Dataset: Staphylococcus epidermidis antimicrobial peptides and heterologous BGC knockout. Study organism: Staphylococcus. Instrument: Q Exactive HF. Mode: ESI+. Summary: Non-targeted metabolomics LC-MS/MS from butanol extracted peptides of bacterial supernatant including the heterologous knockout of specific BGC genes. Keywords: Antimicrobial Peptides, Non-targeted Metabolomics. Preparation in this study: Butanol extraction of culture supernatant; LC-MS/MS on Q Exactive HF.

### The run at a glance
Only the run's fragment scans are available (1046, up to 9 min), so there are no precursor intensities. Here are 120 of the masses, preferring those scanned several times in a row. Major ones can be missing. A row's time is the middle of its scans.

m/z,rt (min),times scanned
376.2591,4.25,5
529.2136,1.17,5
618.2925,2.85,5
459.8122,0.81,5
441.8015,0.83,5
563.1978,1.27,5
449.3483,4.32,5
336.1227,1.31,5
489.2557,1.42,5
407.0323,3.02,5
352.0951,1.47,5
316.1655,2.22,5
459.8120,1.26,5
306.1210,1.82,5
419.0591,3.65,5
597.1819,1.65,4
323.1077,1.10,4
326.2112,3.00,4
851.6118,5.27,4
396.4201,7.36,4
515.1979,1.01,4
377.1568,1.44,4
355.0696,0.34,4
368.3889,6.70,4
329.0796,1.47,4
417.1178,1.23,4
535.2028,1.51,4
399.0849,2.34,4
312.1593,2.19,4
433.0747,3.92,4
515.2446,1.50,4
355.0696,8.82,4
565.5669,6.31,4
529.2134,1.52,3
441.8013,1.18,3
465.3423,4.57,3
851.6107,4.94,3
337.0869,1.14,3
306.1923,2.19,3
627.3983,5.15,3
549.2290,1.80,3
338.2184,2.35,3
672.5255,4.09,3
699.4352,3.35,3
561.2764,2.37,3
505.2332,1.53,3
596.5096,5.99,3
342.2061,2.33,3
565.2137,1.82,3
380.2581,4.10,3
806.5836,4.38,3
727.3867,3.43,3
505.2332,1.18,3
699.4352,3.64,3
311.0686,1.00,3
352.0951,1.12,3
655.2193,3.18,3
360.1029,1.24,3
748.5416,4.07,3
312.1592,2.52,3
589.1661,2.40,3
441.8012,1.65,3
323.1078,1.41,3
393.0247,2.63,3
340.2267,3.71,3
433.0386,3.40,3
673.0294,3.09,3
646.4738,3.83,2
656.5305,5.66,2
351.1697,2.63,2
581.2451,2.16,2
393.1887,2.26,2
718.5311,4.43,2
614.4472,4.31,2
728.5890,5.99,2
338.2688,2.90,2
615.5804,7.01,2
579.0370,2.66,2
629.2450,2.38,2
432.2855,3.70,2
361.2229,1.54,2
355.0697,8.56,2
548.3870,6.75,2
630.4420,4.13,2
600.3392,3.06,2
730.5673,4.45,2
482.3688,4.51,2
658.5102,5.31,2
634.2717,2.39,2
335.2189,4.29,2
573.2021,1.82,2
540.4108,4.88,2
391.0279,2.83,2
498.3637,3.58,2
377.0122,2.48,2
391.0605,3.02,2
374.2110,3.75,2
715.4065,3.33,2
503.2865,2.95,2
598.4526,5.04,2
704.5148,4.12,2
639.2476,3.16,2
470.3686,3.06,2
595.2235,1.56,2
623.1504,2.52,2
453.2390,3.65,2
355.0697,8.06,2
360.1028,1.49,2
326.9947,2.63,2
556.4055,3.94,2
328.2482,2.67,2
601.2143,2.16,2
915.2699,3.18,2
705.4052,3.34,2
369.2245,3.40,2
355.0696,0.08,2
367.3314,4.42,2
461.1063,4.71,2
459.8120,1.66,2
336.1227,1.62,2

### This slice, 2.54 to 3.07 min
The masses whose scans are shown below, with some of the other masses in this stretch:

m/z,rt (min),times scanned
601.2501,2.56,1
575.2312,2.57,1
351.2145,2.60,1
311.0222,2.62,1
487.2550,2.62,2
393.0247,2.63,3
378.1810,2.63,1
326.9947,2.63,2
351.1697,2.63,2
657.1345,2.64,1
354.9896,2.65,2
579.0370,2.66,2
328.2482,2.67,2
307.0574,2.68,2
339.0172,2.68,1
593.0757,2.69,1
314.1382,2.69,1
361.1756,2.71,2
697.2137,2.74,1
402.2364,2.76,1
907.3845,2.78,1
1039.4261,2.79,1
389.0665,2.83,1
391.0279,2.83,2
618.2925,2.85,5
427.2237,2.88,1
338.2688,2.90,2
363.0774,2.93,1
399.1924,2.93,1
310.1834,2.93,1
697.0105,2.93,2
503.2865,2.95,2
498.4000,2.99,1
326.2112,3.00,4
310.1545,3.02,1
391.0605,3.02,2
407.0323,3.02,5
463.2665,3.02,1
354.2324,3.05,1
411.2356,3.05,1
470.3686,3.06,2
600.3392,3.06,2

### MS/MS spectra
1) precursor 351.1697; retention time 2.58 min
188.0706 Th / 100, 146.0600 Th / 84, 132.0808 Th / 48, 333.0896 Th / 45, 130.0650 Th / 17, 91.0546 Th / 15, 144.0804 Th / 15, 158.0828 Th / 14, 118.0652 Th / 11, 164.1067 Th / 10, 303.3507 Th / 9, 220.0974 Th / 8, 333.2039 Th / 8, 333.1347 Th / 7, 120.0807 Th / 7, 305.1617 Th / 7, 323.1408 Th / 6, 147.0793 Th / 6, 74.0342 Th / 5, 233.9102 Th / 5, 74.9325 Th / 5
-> Ion C21H23N2O3+, likely [M+H]+ of C21H22N2O3; structure open.
Peak formulas, by exact mass: m/z 91.0546 C7H7+; m/z 118.0652 C8H8N+; m/z 120.0807 C8H10N+; m/z 130.0650 C9H8N+; m/z 132.0808 C9H10N+; m/z 144.0804 C10H10N+; m/z 146.0600 C9H8NO+; m/z 164.1067 C10H14NO+; m/z 188.0706 C11H10NO2+; m/z 220.0974 C12H14NO3+; m/z 323.1408 C19H19N2O3+ loss of C2H4

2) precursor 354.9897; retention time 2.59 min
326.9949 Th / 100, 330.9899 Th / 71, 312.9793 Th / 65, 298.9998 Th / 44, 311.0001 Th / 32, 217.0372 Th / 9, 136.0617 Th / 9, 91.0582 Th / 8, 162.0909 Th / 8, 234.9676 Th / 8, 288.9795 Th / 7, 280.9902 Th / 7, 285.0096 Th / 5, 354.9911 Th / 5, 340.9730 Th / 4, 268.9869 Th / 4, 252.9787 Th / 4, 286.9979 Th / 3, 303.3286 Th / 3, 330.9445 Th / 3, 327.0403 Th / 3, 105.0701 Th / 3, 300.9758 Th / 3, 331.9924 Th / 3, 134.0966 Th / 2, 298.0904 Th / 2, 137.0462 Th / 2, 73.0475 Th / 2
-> Losses from the precursor: CO to 326.9949, C2H2O to 312.9793, CO2 to 311.0001. Small ions: 136.0617 C5H6N5+.

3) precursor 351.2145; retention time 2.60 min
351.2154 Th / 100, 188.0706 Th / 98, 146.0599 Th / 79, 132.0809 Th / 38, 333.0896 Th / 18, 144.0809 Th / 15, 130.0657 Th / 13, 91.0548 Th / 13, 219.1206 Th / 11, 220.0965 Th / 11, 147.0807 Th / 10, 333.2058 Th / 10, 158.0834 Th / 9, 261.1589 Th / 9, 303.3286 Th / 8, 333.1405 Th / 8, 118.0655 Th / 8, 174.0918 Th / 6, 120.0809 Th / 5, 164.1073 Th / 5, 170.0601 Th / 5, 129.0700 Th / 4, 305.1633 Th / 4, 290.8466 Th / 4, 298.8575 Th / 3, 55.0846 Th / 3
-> Losses from the precursor: H2O to 333.2058. Small ions: 144.0809 C10H10N+, 132.0809 C9H10N+, 130.0657 C9H8N+, 120.0809 C8H10N+, 118.0655 C8H8N+, 91.0548 C7H7+.

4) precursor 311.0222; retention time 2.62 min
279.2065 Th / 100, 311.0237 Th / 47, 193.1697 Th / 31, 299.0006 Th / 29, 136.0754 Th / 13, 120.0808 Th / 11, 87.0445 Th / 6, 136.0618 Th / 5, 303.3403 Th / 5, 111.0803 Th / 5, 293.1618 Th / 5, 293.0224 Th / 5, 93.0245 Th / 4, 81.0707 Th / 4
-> Small ions: 87.0445 C4H7O2+.

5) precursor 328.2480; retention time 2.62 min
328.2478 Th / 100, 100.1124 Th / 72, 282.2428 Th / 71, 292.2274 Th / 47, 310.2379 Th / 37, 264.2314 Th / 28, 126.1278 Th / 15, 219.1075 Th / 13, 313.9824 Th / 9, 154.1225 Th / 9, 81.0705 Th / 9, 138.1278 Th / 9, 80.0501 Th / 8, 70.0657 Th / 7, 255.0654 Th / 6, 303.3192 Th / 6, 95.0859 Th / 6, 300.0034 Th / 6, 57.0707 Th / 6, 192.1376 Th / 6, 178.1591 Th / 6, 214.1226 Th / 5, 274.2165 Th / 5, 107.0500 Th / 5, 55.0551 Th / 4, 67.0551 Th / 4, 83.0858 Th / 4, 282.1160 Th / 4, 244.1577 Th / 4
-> Ion C18H34NO4+, likely [M+H]+ of C18H33NO4; structure open.
Peak formulas, by exact mass: m/z 55.0551 C4H7+; m/z 57.0707 C4H9+; m/z 67.0551 C5H7+; m/z 70.0657 C4H8N+; m/z 80.0501 C5H6N+; m/z 81.0705 C6H9+; m/z 83.0858 C6H11+; m/z 95.0859 C7H11+; m/z 100.1124 C6H14N+; m/z 107.0500 C7H7O+; m/z 126.1278 C8H16N+; m/z 138.1278 C9H16N+; m/z 154.1225 C9H16NO+; m/z 178.1591 C12H20N+; m/z 274.2165 C18H28NO+ loss of 3 H2O; m/z 282.2428 C17H32NO2+ loss of CH2O2; m/z 292.2274 C18H30NO2+ loss of 2 H2O; m/z 310.2379 C18H32NO3+ loss of H2O; m/z 328.2478 precursor

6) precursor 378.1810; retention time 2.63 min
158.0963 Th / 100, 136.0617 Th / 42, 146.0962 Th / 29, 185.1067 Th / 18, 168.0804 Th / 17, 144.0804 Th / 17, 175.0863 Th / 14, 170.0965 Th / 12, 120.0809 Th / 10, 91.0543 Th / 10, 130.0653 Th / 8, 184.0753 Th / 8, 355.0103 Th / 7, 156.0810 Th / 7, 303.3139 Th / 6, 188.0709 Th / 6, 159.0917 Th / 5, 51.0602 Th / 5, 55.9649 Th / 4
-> Ion C22H24N3O3+, likely [M+H]+ of C22H23N3O3; structure open.
Chance of each structure for C22H23N3O3 [M+H]+: CC1NC(C(=O)NC(Cc2ccccc2)C(=O)O)Cc2c1[nH]c1ccccc21 (in silico): 0.12; something else: 0.88
Peak formulas, by exact mass: m/z 91.0543 C7H7+; m/z 120.0809 C8H10N+; m/z 130.0653 C9H8N+; m/z 144.0804 C10H10N+; m/z 146.0962 C10H12N+; m/z 156.0810 C11H10N+; m/z 158.0963 C11H12N+; m/z 159.0917 C10H11N2+; m/z 168.0804 C12H10N+; m/z 170.0965 C12H12N+; m/z 175.0863 C10H11N2O+; m/z 184.0753 C12H10NO+; m/z 188.0709 C11H10NO2+

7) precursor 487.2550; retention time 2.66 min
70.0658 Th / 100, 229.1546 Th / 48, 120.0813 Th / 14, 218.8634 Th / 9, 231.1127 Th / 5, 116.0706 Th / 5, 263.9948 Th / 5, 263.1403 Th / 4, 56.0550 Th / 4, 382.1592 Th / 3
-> Ion C25H35N4O6+, likely [M+H]+ of C25H34N4O6; structure open.
Chance of each structure for C25H34N4O6 [M+H]+: CCC(C)C(NC(=O)C1CCCN1C(=O)C(Cc1ccccc1)NC(=O)C1CCC(=O)N1)C(=O)O (in silico): 0.07; CC(C)CC(NC(=O)C1CCCN1C(=O)C(Cc1ccccc1)NC(=O)C1CCC(=O)N1)C(=O)O (in silico): 0.06; something else: 0.87
Peak formulas, by exact mass: m/z 70.0658 C4H8N+; m/z 116.0706 C5H10NO2+; m/z 120.0813 C8H10N+; m/z 229.1546 C11H21N2O3+; m/z 231.1127 C13H15N2O2+

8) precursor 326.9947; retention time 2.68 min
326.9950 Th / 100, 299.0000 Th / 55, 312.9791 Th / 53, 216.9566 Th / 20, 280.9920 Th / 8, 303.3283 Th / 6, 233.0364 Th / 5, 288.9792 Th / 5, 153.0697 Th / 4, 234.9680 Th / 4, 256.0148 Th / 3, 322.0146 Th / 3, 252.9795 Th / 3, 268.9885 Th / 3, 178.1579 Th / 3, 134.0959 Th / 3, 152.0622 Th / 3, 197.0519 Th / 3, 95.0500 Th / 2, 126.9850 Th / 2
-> Ion formula probably C15H10ClNaO3P+. This scan alone may not settle the call.
Peak formulas, by exact mass: m/z 153.0697 C12H9+; m/z 288.9792 C12H8ClNaO3P+ loss of C3H2; m/z 312.9791 C14H8ClNaO3P+ loss of CH2; m/z 326.9950 precursor

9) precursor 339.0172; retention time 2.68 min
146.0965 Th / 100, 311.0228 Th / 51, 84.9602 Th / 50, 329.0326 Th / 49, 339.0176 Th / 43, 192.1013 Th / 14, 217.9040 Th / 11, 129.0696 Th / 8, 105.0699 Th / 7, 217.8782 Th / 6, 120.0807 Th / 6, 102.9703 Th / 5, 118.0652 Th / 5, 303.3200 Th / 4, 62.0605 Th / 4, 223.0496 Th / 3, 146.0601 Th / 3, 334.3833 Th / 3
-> Losses from the precursor: CO to 311.0228. Small ions: 120.0807 C8H10N+, 105.0699 C8H9+.

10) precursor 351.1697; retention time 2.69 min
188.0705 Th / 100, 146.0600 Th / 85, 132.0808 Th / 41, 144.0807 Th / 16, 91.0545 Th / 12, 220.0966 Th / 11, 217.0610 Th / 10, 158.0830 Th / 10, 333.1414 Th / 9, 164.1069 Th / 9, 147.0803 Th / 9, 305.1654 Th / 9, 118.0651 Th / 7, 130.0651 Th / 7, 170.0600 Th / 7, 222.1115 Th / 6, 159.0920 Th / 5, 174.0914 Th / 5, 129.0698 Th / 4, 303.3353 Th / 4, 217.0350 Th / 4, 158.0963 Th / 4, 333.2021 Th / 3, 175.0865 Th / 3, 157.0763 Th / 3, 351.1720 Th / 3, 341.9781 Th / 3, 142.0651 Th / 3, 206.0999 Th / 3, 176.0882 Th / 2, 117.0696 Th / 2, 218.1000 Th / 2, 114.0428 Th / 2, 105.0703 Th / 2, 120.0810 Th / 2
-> Ion C21H23N2O3+, likely [M+H]+ of C21H22N2O3; structure open.
Peak formulas, by exact mass: m/z 91.0545 C7H7+; m/z 118.0651 C8H8N+; m/z 129.0698 C10H9+; m/z 130.0651 C9H8N+; m/z 132.0808 C9H10N+; m/z 144.0807 C10H10N+; m/z 146.0600 C9H8NO+; m/z 147.0803 C10H11O+; m/z 159.0920 C10H11N2+; m/z 164.1069 C10H14NO+; m/z 170.0600 C11H8NO+; m/z 174.0914 C11H12NO+; m/z 188.0705 C11H10NO2+; m/z 217.0610 C11H9N2O3+; m/z 220.0966 C12H14NO3+; m/z 305.1654 C20H21N2O+ loss of CH2O2; m/z 351.1720 precursor

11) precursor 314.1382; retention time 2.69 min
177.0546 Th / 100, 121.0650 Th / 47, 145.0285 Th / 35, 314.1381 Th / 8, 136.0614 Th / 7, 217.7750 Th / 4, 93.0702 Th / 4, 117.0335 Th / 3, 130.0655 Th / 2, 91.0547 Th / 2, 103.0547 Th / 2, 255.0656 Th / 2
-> [M+H]+ of feruloyltyramine (C18H19NO4); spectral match. COc1cc(C=CC(=O)NCCc2ccc(O)cc2)ccc1O. Class: Benzenoids / Phenols.
Peak formulas, by exact mass: m/z 91.0547 C7H7+ benzyl/tropylium; m/z 93.0702 C7H9+; m/z 103.0547 C8H7+; m/z 117.0335 C8H5O+; m/z 121.0650 C8H9O+ (piece *CCc1ccc(O)cc1); m/z 145.0285 C9H5O2+; m/z 177.0546 C10H9O3+ feruloyl acylium; m/z 314.1381 precursor

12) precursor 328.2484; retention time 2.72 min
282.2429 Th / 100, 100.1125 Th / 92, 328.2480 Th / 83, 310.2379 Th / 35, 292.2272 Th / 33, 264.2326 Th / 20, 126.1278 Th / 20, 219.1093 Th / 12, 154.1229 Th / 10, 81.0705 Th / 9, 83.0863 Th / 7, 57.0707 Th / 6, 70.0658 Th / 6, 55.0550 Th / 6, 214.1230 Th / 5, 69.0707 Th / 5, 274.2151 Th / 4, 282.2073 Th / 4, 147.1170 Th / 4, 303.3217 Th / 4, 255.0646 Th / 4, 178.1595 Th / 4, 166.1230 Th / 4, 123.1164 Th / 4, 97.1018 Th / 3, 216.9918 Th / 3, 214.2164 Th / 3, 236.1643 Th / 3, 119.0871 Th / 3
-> Ion C18H34NO4+, likely [M+H]+ of C18H33NO4; structure open.
Peak formulas, by exact mass: m/z 55.0550 C4H7+; m/z 57.0707 C4H9+; m/z 69.0707 C5H9+; m/z 70.0658 C4H8N+; m/z 81.0705 C6H9+; m/z 83.0863 C6H11+; m/z 100.1125 C6H14N+; m/z 126.1278 C8H16N+; m/z 147.1170 C11H15+; m/z 154.1229 C9H16NO+; m/z 178.1595 C12H20N+; m/z 264.2326 C17H30NO+ loss of CH2O2 + H2O; m/z 282.2073 C16H28NO3+ loss of C2H6O; m/z 282.2429 C17H32NO2+ loss of CH2O2; m/z 292.2272 C18H30NO2+ loss of 2 H2O; m/z 310.2379 C18H32NO3+ loss of H2O; m/z 328.2480 precursor

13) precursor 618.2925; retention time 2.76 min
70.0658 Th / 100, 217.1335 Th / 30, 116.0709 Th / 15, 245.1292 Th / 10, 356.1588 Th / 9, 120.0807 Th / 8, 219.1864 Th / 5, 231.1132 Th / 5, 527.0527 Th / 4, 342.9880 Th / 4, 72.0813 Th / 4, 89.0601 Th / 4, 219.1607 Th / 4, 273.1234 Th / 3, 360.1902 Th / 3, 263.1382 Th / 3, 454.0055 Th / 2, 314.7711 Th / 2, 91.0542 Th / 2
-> Ion C33H40N5O7+, likely [M+H]+ of C33H39N5O7; structure open.
Chance of each structure for C33H39N5O7 [M+H]+: O=C1CCC(C(=O)NC(Cc2ccccc2)C(=O)N2CCCC2C(=O)NC(Cc2ccccc2)C(=O)N2CCCC2C(=O)O)N1 (in silico): 0.12; CC(O)C(=O)NC(Cc1c[nH]c2ccccc12)C(=O)N1CCCC1C(=O)NC(Cc1ccccc1)C(=O)N1CCCC1C(=O)O (in silico): 0.08; something else: 0.80
Peak formulas, by exact mass: m/z 70.0658 C4H8N+; m/z 116.0709 C5H10NO2+; m/z 120.0807 C8H10N+; m/z 217.1335 C13H17N2O+; m/z 219.1864 C14H23N2+; m/z 231.1132 C13H15N2O2+; m/z 245.1292 C14H17N2O2+

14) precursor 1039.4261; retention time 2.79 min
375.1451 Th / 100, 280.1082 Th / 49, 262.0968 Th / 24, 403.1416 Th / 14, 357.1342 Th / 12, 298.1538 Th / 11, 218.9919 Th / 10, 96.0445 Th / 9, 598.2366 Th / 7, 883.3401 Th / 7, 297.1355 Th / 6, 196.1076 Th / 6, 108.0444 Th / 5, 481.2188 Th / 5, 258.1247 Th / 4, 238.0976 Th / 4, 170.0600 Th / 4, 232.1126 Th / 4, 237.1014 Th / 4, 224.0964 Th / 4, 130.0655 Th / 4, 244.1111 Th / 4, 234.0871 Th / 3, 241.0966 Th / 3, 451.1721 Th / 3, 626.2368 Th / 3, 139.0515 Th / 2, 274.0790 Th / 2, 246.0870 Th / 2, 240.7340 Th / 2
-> Small ions: 108.0444 C6H6NO+, 96.0445 C5H6NO+.

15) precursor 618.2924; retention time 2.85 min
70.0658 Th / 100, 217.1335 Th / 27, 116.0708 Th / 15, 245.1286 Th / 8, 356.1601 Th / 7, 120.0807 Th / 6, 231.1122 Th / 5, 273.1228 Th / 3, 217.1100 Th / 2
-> Ion C33H40N5O7+, likely [M+H]+ of C33H39N5O7; structure open.
Chance of each structure for C33H39N5O7 [M+H]+: O=C1CCC(C(=O)NC(Cc2ccccc2)C(=O)N2CCCC2C(=O)NC(Cc2ccccc2)C(=O)N2CCCC2C(=O)O)N1 (in silico): 0.12; CC(O)C(=O)NC(Cc1c[nH]c2ccccc12)C(=O)N1CCCC1C(=O)NC(Cc1ccccc1)C(=O)N1CCCC1C(=O)O (in silico): 0.08; something else: 0.80
Peak formulas, by exact mass: m/z 70.0658 C4H8N+; m/z 116.0708 C5H10NO2+; m/z 120.0807 C8H10N+; m/z 217.1335 C13H17N2O+; m/z 245.1286 C14H17N2O2+

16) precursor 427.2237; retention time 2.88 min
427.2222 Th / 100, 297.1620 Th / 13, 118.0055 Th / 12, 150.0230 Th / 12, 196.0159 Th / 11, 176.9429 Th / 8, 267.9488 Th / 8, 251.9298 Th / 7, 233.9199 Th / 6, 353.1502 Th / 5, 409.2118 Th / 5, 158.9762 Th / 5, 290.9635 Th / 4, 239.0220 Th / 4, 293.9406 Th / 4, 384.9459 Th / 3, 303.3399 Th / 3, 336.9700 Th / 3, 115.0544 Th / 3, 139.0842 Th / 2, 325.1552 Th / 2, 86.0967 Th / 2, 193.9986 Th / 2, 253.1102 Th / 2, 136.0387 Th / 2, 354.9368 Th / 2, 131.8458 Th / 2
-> Small ions: 115.0544 C9H7+, 86.0967 C5H12N+. Often a marker: 86.0967 (leucine or isoleucine immonium); isomers are possible.

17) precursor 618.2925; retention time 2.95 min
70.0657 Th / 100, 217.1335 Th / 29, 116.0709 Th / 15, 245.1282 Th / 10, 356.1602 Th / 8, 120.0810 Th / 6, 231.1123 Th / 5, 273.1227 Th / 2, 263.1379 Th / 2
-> Ion C33H40N5O7+, likely [M+H]+ of C33H39N5O7; structure open.
Chance of each structure for C33H39N5O7 [M+H]+: O=C1CCC(C(=O)NC(Cc2ccccc2)C(=O)N2CCCC2C(=O)NC(Cc2ccccc2)C(=O)N2CCCC2C(=O)O)N1 (in silico): 0.12; CC(O)C(=O)NC(Cc1c[nH]c2ccccc12)C(=O)N1CCCC1C(=O)NC(Cc1ccccc1)C(=O)N1CCCC1C(=O)O (in silico): 0.08; something else: 0.80
Peak formulas, by exact mass: m/z 70.0657 C4H8N+; m/z 116.0709 C5H10NO2+; m/z 120.0810 C8H10N+; m/z 217.1335 C13H17N2O+; m/z 245.1282 C14H17N2O2+

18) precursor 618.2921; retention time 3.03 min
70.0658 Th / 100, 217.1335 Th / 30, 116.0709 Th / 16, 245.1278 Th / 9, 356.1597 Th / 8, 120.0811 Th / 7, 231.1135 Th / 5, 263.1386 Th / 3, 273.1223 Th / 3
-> Ion C33H40N5O7+, likely [M+H]+ of C33H39N5O7; structure open.
Chance of each structure for C33H39N5O7 [M+H]+: O=C1CCC(C(=O)NC(Cc2ccccc2)C(=O)N2CCCC2C(=O)NC(Cc2ccccc2)C(=O)N2CCCC2C(=O)O)N1 (in silico): 0.12; CC(O)C(=O)NC(Cc1c[nH]c2ccccc12)C(=O)N1CCCC1C(=O)NC(Cc1ccccc1)C(=O)N1CCCC1C(=O)O (in silico): 0.08; something else: 0.80
Peak formulas, by exact mass: m/z 70.0658 C4H8N+; m/z 116.0709 C5H10NO2+; m/z 120.0811 C8H10N+; m/z 217.1335 C13H17N2O+; m/z 231.1135 C13H15N2O2+

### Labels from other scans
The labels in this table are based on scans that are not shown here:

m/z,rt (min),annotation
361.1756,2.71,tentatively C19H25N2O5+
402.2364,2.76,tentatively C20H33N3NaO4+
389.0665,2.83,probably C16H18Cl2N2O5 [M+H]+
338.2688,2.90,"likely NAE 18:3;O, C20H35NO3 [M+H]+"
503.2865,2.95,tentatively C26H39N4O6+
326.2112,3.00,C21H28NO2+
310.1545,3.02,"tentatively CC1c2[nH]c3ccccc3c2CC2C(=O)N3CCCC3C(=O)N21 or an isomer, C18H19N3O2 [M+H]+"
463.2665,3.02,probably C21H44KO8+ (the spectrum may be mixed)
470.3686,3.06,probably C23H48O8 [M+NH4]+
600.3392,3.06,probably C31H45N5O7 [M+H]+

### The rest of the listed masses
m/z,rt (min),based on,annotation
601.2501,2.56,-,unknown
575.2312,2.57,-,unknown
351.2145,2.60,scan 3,unknown
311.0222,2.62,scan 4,unknown
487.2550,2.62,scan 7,probably C25H34N4O6 [M+H]+
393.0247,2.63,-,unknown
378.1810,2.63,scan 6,probably C22H23N3O3 [M+H]+
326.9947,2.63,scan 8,tentatively C15H10ClNaO3P+
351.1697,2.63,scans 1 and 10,probably C21H22N2O3 [M+H]+
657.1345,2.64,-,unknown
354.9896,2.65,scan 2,unknown
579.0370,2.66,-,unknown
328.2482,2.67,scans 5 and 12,probably C18H33NO4 [M+H]+
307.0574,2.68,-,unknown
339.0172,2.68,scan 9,unknown
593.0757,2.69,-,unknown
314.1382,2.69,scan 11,"putatively feruloyltyramine, C18H19NO4 [M+H]+"
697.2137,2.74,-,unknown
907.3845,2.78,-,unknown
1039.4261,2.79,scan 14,unknown
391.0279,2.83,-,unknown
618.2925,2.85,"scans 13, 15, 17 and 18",probably C33H39N5O7 [M+H]+
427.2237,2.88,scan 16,unknown
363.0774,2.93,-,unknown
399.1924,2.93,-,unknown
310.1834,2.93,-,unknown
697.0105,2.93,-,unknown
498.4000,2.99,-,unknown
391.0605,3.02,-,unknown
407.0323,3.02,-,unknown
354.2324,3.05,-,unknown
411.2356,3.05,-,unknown